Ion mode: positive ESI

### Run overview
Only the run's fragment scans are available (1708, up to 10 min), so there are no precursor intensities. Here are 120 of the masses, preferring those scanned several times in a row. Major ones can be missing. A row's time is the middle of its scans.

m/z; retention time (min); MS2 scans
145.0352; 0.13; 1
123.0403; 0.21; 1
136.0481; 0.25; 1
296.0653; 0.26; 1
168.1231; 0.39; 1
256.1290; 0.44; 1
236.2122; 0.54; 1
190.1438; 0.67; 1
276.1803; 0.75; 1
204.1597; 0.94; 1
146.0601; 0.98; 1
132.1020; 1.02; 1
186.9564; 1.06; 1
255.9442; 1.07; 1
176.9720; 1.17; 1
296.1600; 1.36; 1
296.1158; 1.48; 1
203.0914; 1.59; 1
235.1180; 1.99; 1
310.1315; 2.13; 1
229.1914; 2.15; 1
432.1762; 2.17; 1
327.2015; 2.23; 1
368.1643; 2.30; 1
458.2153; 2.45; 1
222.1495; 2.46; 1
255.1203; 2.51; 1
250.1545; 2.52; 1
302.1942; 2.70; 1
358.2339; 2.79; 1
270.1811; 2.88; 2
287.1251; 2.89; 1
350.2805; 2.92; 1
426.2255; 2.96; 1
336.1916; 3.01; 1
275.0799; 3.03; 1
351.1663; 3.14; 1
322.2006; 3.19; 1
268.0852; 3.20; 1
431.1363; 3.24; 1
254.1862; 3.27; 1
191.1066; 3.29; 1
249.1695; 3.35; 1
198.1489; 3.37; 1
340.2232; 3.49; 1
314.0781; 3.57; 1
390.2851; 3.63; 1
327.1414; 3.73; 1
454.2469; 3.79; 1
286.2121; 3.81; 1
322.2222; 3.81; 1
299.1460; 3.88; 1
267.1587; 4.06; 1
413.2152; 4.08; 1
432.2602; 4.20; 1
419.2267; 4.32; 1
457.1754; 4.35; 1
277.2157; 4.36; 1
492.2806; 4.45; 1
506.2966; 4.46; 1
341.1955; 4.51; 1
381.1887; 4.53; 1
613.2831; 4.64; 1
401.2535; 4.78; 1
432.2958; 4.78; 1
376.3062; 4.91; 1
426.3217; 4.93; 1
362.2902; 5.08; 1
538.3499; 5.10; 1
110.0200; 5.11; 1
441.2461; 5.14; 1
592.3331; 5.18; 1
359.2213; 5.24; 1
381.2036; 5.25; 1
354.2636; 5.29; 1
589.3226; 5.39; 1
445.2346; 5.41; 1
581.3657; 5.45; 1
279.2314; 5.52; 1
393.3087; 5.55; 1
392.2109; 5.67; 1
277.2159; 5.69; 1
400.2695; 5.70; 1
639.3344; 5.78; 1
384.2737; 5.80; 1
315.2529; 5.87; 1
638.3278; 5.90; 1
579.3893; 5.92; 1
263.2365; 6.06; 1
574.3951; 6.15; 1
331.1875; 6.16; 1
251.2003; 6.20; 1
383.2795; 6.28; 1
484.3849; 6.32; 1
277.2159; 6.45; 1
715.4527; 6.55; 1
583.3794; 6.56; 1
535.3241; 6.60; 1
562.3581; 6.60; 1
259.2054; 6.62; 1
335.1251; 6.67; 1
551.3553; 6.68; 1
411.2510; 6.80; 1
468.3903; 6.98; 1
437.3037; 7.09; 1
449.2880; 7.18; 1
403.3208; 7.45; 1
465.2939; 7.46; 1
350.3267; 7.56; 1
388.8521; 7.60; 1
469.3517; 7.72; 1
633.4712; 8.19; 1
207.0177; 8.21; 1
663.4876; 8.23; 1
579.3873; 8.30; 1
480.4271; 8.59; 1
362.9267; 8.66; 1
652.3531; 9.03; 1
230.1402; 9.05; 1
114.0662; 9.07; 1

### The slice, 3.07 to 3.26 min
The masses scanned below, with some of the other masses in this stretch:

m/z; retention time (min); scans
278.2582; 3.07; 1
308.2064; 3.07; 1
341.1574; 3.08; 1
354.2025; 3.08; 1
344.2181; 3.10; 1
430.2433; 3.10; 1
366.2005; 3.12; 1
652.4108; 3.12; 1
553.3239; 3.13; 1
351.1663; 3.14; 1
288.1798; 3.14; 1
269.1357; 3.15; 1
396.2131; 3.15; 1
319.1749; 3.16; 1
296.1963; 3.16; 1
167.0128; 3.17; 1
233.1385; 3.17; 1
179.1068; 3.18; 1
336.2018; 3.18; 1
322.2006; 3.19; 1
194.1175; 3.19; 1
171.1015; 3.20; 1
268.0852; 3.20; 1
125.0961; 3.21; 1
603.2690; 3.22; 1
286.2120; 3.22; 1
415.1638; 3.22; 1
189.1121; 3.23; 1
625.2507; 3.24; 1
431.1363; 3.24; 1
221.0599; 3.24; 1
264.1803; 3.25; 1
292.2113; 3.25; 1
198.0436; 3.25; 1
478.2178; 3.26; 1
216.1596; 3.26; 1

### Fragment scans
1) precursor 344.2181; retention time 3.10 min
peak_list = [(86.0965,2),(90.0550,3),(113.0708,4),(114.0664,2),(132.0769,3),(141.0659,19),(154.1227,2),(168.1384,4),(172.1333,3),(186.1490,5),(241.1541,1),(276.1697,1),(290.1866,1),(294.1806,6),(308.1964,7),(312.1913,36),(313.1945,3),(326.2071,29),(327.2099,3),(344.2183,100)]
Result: Tentative composition C16H30N3O5+. (p = 0.73).
Annotated peaks:
- m/z 344.2183 C16H30N3O5+ precursor
- m/z 326.2071 C16H28N3O4+ loss of H2O
- m/z 312.1913 C15H26N3O4+ loss of CH4O
- m/z 308.1964 C16H26N3O3+ loss of 2 H2O
- m/z 294.1806 C15H24N3O3+
- m/z 276.1697 C15H22N3O2+
- m/z 186.1490 C10H20NO2+
- m/z 172.1333 C9H18NO2+
- m/z 168.1384 C10H18NO+
- m/z 154.1227 C9H16NO+
- m/z 141.0659 C6H9N2O2+
- m/z 132.0769 C4H10N3O2+
- m/z 114.0664 C4H8N3O+
- m/z 113.0708 C5H9N2O+
- m/z 90.0550 C3H8NO2+
- m/z 86.0965 C5H12N+

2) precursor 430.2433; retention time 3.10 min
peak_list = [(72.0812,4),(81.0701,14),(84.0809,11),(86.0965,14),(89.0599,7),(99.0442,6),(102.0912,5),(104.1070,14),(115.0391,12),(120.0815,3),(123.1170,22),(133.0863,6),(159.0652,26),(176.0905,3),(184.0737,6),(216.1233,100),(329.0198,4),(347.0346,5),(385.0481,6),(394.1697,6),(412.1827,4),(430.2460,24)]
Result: Tentative composition C21H36NO8+. (p = 0.58).
Structure candidates for C21H35NO8 [M+H]+, most likely first:
- CC1(C)CC(OC(=O)CCCC(=O)O)CC(C)(C)N1CCOC(=O)CCCC(=O)O (in silico) (14%)
- something else (86%)
Annotated peaks:
- m/z 430.2460 C21H36NO8+ precursor
- m/z 216.1233 C10H18NO4+
- m/z 159.0652 C7H11O4+
- m/z 133.0863 C6H13O3+
- m/z 123.1170 C9H15+
- m/z 115.0391 C5H7O3+
- m/z 104.1070 C5H14NO+
- m/z 102.0912 C5H12NO+
- m/z 99.0442 C5H7O2+
- m/z 89.0599 C4H9O2+
- m/z 86.0965 C5H12N+
- m/z 84.0809 C5H10N+
- m/z 81.0701 C6H9+

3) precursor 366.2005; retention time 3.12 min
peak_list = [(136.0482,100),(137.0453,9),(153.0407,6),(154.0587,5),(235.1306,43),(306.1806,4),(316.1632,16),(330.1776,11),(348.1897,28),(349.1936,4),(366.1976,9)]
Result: Tentative composition C18H28N3O5+. This scan alone may not settle the call. (p = 0.58).
Structure candidates for C18H27N3O5 [M+H]+, most likely first:
- Ser-Leu-Phe, CC(C)CC(NC(=O)C(N)CO)C(=O)NC(Cc1ccccc1)C(=O)O (14%)
- Ser-Ile-Phe, CCC(C)C(NC(=O)C(N)CO)C(=O)NC(Cc1ccccc1)C(=O)O (4%)
- something else (82%)
Annotated peaks:
- m/z 235.1306 C12H17N3O2+•
- m/z 137.0453 C4H9O5+

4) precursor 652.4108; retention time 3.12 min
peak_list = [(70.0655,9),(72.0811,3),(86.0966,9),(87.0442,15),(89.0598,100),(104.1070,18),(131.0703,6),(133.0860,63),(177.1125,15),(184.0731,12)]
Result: Likely HO-PEG14-OH, OCCOCCOCCOCCOCCOCCOCCOCCOCCOCCOCCOCCOCCOCCO (C28H58O15, [M+NH4]+). (p = 0.83). Likely class: Organooxygen compounds.
Structure candidates for C28H58O15 [M+NH4]+, most likely first:
- HO-PEG14-OH, OCCOCCOCCOCCOCCOCCOCCOCCOCCOCCOCCOCCOCCOCCO (83%)
- something else (17%)
Annotated peaks:
- m/z 177.1125 C8H17O4+ (*CCOCCOCCOCCO)
- m/z 133.0860 C6H13O3+ (*CCOCCOCCO)
- m/z 131.0703 C6H11O3+
- m/z 89.0598 C4H9O2+ (*CCOCCO)
- m/z 87.0442 C4H7O2+

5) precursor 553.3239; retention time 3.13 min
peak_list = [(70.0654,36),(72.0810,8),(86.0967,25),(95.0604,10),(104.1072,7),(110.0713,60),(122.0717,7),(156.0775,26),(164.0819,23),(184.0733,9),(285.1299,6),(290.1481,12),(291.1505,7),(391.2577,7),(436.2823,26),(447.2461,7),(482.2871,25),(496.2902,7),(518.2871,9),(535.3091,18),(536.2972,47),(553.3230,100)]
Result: Ranked ion formulas (unconfirmed): C27H45N4O8+ 0.43. Mass differences fit NH3 to 536.2972, H2O + NH3 to 518.2871. Fragments with one fitting formula: 110.0713 C5H8N3+, 104.1072 C5H14NO+, 95.0604 C5H7N2+, 86.0967 C5H12N+, 72.0810 C4H10N+, 70.0654 C4H8N+. Often a marker: 110.0713 (histidine immonium), 70.0654 (proline immonium); isomers are possible.

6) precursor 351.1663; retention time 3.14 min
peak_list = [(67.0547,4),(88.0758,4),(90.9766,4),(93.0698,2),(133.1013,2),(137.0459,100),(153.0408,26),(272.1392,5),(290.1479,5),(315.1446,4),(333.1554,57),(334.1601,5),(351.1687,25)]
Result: Tentative composition C16H23N4O5+. (p = 0.69).
Annotated peaks:
- m/z 351.1687 C16H23N4O5+ precursor
- m/z 333.1554 C16H21N4O4+ loss of H2O
- m/z 272.1392 C15H18N3O2+ loss of CH5NO3
- m/z 153.0408 C5H5N4O2+
- m/z 137.0459 C5H5N4O+
- m/z 67.0547 C5H7+

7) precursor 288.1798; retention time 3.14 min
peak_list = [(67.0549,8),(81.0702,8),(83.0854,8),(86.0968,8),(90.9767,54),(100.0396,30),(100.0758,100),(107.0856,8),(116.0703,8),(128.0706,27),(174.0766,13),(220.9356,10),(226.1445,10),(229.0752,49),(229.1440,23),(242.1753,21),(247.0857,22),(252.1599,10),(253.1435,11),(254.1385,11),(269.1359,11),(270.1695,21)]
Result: Mass differences fit H2O to 270.1695, H2O + NH3 to 253.1435, CH2O2 to 242.1753. Fragments with one fitting formula: 116.0703 C5H10NO2+, 107.0856 C8H11+, 100.0758 C5H10NO+, 100.0396 C4H6NO2+, 86.0968 C5H12N+, 83.0854 C6H11+, 81.0702 C6H9+, 67.0549 C5H7+.

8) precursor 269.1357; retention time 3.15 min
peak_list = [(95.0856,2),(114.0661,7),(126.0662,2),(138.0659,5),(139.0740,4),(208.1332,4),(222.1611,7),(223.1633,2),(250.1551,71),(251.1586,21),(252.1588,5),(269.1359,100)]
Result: Tentative composition C12H22NaO5+. This ion alone may not settle the call.

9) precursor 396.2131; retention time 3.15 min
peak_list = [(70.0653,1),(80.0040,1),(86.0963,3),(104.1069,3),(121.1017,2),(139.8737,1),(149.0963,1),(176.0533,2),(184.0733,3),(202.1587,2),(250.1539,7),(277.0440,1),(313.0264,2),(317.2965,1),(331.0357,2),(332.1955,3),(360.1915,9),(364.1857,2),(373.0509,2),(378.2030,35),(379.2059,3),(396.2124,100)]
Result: Ranked ion formulas (unconfirmed): C19H30N3O6+ 0.69. If right, neutral C19H29N3O6, [M+H]+. If C19H30N3O6+: peaks explained: 378.2030 C19H28N3O5+, 364.1857 C18H26N3O5+, 360.1915 C19H26N3O4+, 332.1955 C18H26N3O3+, 250.1539 C13H20N3O2+, 202.1587 C14H20N+, 149.0963 C10H13O+, 121.1017 C9H13+, 104.1069 C5H14NO+, 86.0963 C5H12N+, 70.0653 C4H8N+. Mass differences fit H2O to 378.2030, 2 H2O to 360.1915.

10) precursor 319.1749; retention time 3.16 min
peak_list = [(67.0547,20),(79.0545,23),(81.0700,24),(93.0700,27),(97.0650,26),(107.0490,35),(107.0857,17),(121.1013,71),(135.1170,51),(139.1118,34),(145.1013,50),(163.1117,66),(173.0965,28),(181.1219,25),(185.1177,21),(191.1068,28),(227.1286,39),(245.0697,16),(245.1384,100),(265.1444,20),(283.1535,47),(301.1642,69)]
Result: Likely formula C15H26O7 ([M+H]+, ion C15H27O7+). (p = 0.99).
Annotated peaks:
- m/z 301.1642 C15H25O6+ loss of H2O
- m/z 283.1535 C15H23O5+ loss of 2 H2O
- m/z 265.1444 C15H21O4+ loss of 3 H2O
- m/z 245.1384 C12H21O5+ loss of C3H6O2
- m/z 227.1286 C12H19O4+ loss of C3H8O3
- m/z 191.1068 C12H15O2+
- m/z 185.1177 C10H17O3+
- m/z 181.1219 C11H17O2+
- m/z 173.0965 C12H13O+
- m/z 163.1117 C11H15O+
- m/z 145.1013 C11H13+
- m/z 139.1118 C9H15O+
- m/z 135.1170 C10H15+
- m/z 121.1013 C9H13+
- m/z 107.0857 C8H11+
- m/z 107.0490 C7H7O+
- m/z 97.0650 C6H9O+
- m/z 93.0700 C7H9+
- m/z 81.0700 C6H9+
- m/z 79.0545 C6H7+
- m/z 67.0547 C5H7+

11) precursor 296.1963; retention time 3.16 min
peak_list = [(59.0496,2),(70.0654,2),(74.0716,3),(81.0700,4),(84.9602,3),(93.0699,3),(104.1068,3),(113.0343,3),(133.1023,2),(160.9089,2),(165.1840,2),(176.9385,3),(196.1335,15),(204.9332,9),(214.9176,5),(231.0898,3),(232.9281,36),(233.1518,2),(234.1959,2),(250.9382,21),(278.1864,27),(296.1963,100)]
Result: Mass differences fit H2O to 278.1864. Fragments with one fitting formula: 113.0343 C4H5N2O2+, 104.1068 C5H14NO+, 93.0699 C7H9+, 81.0700 C6H9+, 74.0716 C2H8N3+, 70.0654 C4H8N+.

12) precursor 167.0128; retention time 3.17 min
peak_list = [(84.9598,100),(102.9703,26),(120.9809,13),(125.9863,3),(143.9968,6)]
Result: Likely inorganic or metal-containing ion. (p = 0.80)

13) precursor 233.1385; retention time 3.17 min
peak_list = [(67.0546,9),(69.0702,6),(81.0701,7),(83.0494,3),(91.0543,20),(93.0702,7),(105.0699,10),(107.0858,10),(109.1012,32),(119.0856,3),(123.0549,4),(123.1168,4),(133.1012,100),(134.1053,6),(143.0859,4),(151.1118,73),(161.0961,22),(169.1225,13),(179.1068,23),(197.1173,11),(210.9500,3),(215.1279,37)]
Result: Level 3: related to the [M+H]+ ion of Hydroxysebacic acid, O=C(O)CCCCCCC(O)CC(=O)O, with +CH2 (+14.0157 Da). Formula C11H20O5, [M+H]+. Most simply one more CH2 (methylated form or homolog), position undetermined. The formula is firmer than the structure.
Annotated peaks:
- m/z 215.1279 C11H19O4+ loss of H2O
- m/z 197.1173 C11H17O3+ loss of 2 H2O
- m/z 179.1068 C11H15O2+ loss of 3 H2O
- m/z 169.1225 C10H17O2+ loss of CH2O2 + H2O
- m/z 161.0961 C11H13O+
- m/z 151.1118 C10H15O+
- m/z 133.1012 C10H13+
- m/z 123.1168 C9H15+
- m/z 119.0856 C9H11+
- m/z 109.1012 C8H13+
- m/z 107.0858 C8H11+
- m/z 105.0699 C8H9+
- m/z 93.0702 C7H9+
- m/z 91.0543 C7H7+
- m/z 83.0494 C5H7O+
- m/z 81.0701 C6H9+
- m/z 67.0546 C5H7+

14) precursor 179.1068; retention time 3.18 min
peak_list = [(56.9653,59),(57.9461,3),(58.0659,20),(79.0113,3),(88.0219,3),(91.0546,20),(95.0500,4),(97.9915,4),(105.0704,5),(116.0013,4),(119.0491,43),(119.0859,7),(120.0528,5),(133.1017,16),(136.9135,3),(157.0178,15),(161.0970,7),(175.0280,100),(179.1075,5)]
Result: Composition C11H15O2+; not identified further. May be an in-source fragment.

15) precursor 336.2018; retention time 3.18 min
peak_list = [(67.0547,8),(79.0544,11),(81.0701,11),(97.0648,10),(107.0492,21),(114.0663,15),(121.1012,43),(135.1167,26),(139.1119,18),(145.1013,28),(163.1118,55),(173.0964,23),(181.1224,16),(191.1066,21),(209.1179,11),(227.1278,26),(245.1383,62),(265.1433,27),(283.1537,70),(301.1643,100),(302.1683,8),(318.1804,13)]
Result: Comes out with scan 10, and the two masses fit one molecule, C15H26O7, as [M+H]+ there and [M+NH4]+ here. So this ion is probably C15H30NO7+.
Annotated peaks:
- m/z 301.1643 C15H25O6+ loss of H2O + NH3
- m/z 283.1537 C15H23O5+ loss of 2 H2O + NH3
- m/z 265.1433 C15H21O4+
- m/z 245.1383 C12H21O5+ loss of C3H9NO2
- m/z 227.1278 C12H19O4+
- m/z 209.1179 C12H17O3+
- m/z 191.1066 C12H15O2+
- m/z 181.1224 C11H17O2+
- m/z 173.0964 C12H13O+
- m/z 163.1118 C11H15O+
- m/z 145.1013 C11H13+
- m/z 139.1119 C9H15O+
- m/z 135.1167 C10H15+
- m/z 121.1012 C9H13+
- m/z 107.0492 C7H7O+
- m/z 97.0648 C6H9O+
- m/z 81.0701 C6H9+
- m/z 79.0544 C6H7+
- m/z 67.0547 C5H7+

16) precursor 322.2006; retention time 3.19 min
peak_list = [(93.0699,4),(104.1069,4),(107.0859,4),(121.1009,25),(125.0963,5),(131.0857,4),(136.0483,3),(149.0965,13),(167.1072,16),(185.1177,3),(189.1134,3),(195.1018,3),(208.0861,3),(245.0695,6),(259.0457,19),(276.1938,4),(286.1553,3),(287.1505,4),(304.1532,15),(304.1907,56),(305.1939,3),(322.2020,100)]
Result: Composition C18H28NO4+; not identified further. (p = 0.96).
Annotated peaks:
- m/z 322.2020 C18H28NO4+ precursor
- m/z 304.1907 C18H26NO3+ loss of H2O
- m/z 195.1018 C11H15O3+
- m/z 185.1177 C10H17O3+
- m/z 167.1072 C10H15O2+
- m/z 149.0965 C10H13O+
- m/z 131.0857 C10H11+
- m/z 125.0963 C8H13O+
- m/z 121.1009 C9H13+
- m/z 107.0859 C8H11+
- m/z 104.1069 C5H14NO+
- m/z 93.0699 C7H9+

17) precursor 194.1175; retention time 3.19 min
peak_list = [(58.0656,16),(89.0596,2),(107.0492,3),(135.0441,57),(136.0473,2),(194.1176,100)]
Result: [M]+ of C11H16NO2; best candidate, uncertain: (4-carboxyphenyl)methyl-trimethylazanium, C[N+](C)(C)Cc1ccc(C(=O)O)cc1. (p = 0.58).
Structure candidates for C11H16NO2 [M]+, most likely first:
- (4-carboxyphenyl)methyl-trimethylazanium, C[N+](C)(C)Cc1ccc(C(=O)O)cc1 (58%)
- (3-carboxyphenyl)methyl-trimethylazanium, C[N+](C)(C)Cc1cccc(C(=O)O)c1 (6%)
- something else (36%)
Annotated peaks:
- m/z 194.1176 C11H16NO2+ precursor
- m/z 135.0441 C8H7O2+ loss of C3H9N
- m/z 107.0492 C7H7O+ loss of C4H9NO
- m/z 58.0656 C3H8N+

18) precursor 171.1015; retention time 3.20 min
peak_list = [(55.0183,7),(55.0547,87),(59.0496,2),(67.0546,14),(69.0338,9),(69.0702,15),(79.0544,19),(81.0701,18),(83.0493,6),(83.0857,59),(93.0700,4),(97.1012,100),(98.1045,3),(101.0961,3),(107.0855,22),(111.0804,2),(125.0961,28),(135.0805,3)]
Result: Composition C9H15O3+; not identified further. (p = 1.00). Likely class: Lactones.
Annotated peaks:
- m/z 125.0961 C8H13O+ loss of CH2O2
- m/z 107.0855 C8H11+ loss of CH2O2 + H2O
- m/z 97.1012 C7H13+ loss of C2H2O3
- m/z 93.0700 C7H9+ loss of C2H6O3
- m/z 83.0857 C6H11+ loss of C3H4O3
- m/z 83.0493 C5H7O+ loss of C4H8O2
- m/z 81.0701 C6H9+ loss of C3H6O3
- m/z 79.0544 C6H7+ loss of C3H8O3
- m/z 69.0702 C5H9+
- m/z 69.0338 C4H5O+
- m/z 67.0546 C5H7+
- m/z 55.0547 C4H7+
- m/z 55.0183 C3H3O+

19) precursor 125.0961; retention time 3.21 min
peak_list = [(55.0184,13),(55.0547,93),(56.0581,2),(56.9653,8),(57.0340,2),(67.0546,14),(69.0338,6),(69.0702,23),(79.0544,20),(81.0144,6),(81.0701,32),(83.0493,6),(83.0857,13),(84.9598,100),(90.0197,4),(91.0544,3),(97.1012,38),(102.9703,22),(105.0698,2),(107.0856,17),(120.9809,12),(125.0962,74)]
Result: Likely formula C8H12O ([M+H]+, ion C8H13O+). (p = 0.78).
Annotated peaks:
- m/z 125.0962 C8H13O+ precursor
- m/z 107.0856 C8H11+ loss of H2O
- m/z 97.1012 C7H13+ loss of CO
- m/z 83.0857 C6H11+ loss of C2H2O
- m/z 83.0493 C5H7O+ loss of C3H6
- m/z 81.0701 C6H9+ loss of C2H4O
- m/z 79.0544 C6H7+ loss of C2H6O
- m/z 69.0702 C5H9+ loss of C3H4O
- m/z 69.0338 C4H5O+ loss of C4H8
- m/z 67.0546 C5H7+ loss of C3H6O
- m/z 55.0547 C4H7+ loss of C4H6O
- m/z 55.0184 C3H3O+ loss of C5H10

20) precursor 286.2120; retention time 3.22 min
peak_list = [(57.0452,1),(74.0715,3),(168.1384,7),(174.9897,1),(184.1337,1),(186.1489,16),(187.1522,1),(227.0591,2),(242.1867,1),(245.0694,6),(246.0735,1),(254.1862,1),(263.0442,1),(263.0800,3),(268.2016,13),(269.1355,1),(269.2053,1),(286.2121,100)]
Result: Ranked ion formulas (unconfirmed): C14H28N3O3+ 0.93. If right, neutral C14H27N3O3, [M+H]+. If C14H28N3O3+: fragments: 268.2016 C14H26N3O2+, 254.1862 C13H24N3O2+, 186.1489 C10H20NO2+, 184.1337 C10H18NO2+, 168.1384 C10H18NO+, 57.0452 C2H5N2+. Mass differences fit H2O to 268.2016.

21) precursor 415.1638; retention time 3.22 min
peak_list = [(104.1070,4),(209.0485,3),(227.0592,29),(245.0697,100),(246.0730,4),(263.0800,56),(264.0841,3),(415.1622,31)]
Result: Ranked ion formulas (unconfirmed): C17H27N4O6S+ 0.16.

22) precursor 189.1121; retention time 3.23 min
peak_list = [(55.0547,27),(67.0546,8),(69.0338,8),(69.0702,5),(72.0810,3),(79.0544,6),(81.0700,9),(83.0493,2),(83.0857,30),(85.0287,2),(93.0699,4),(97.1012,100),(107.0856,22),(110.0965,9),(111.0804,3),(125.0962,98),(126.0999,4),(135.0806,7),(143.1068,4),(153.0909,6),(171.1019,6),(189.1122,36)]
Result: Likely formula C9H16O4 ([M+H]+, ion C9H17O4+). (p = 0.98). Likely class: Fatty Acyls.
Structure candidates for C9H16O4 [M+H]+, most likely first:
- Azelaic acid, O=C(O)CCCCCCCC(=O)O (26%)
- 3-ethylheptanedioic acid, CCC(CCCC(=O)O)CC(=O)O (3%)
- 3,4-dimethylheptanedioic acid, CC(CCC(=O)O)C(C)CC(=O)O (3%)
- something else (68%)
Annotated peaks:
- m/z 189.1122 C9H17O4+ precursor
- m/z 171.1019 C9H15O3+ loss of H2O
- m/z 153.0909 C9H13O2+ loss of 2 H2O
- m/z 135.0806 C9H11O+ loss of 3 H2O
- m/z 125.0962 C8H13O+ loss of CH2O2 + H2O
- m/z 107.0856 C8H11+
- m/z 97.1012 C7H13+ loss of C2H4O4
- m/z 93.0699 C7H9+
- m/z 83.0857 C6H11+
- m/z 81.0700 C6H9+
- m/z 79.0544 C6H7+
- m/z 69.0702 C5H9+
- m/z 69.0338 C4H5O+
- m/z 67.0546 C5H7+
- m/z 55.0547 C4H7+

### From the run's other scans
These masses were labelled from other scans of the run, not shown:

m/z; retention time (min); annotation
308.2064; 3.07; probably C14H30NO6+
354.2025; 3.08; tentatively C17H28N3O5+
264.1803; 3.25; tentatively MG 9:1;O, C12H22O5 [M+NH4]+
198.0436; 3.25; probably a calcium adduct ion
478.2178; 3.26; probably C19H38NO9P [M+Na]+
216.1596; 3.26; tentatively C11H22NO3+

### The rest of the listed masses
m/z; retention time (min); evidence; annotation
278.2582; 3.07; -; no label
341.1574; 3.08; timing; probably [M+Na]+ of the molecule that gives 319.1749 (C15H26O7)
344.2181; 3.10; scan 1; tentatively C16H30N3O5+
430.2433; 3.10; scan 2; tentatively C21H36NO8+
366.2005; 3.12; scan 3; tentatively C18H28N3O5+
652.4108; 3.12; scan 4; likely HO-PEG14-OH, C28H58O15 [M+NH4]+, usually a lab contaminant
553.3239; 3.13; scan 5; no label
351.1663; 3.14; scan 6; tentatively C16H23N4O5+
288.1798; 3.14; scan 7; no label
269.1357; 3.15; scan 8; tentatively C12H22NaO5+
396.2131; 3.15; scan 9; no label
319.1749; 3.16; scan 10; probably C15H26O7 [M+H]+
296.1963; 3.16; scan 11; no label
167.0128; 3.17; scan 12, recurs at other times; probably an inorganic or metal-containing ion (perhaps background, or a peak's tail)
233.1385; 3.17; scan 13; probably C11H20O5 [M+H]+
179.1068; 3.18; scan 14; probably C11H15O2+
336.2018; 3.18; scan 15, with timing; probably [M+NH4]+ of the molecule that gives 319.1749 (C15H26O7)
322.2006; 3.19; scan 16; C18H28NO4+
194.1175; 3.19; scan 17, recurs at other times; tentatively (4-carboxyphenyl)methyl-trimethylazanium, C11H16NO2 [M]+, usually a lab contaminant (perhaps background, or a peak's tail)
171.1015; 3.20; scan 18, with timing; probably [M+H-H2O]+ of the molecule that gives 189.1121 (C9H16O4)
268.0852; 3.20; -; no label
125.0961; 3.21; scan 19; probably C8H12O [M+H]+
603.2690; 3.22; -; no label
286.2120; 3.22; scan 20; no label
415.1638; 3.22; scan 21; no label
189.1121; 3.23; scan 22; probably C9H16O4 [M+H]+
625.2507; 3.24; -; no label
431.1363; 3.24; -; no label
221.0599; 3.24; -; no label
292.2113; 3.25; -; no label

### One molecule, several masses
- At 3.16 min, 3 masses probably come from one molecule, C15H26O7: 319.1749 [M+H]+, 341.1574 [M+Na]+ and 336.2018 [M+NH4]+.
- At 3.23 min, 2 masses probably come from one molecule, C9H16O4: 189.1121 [M+H]+ and 171.1015 [M+H-H2O]+.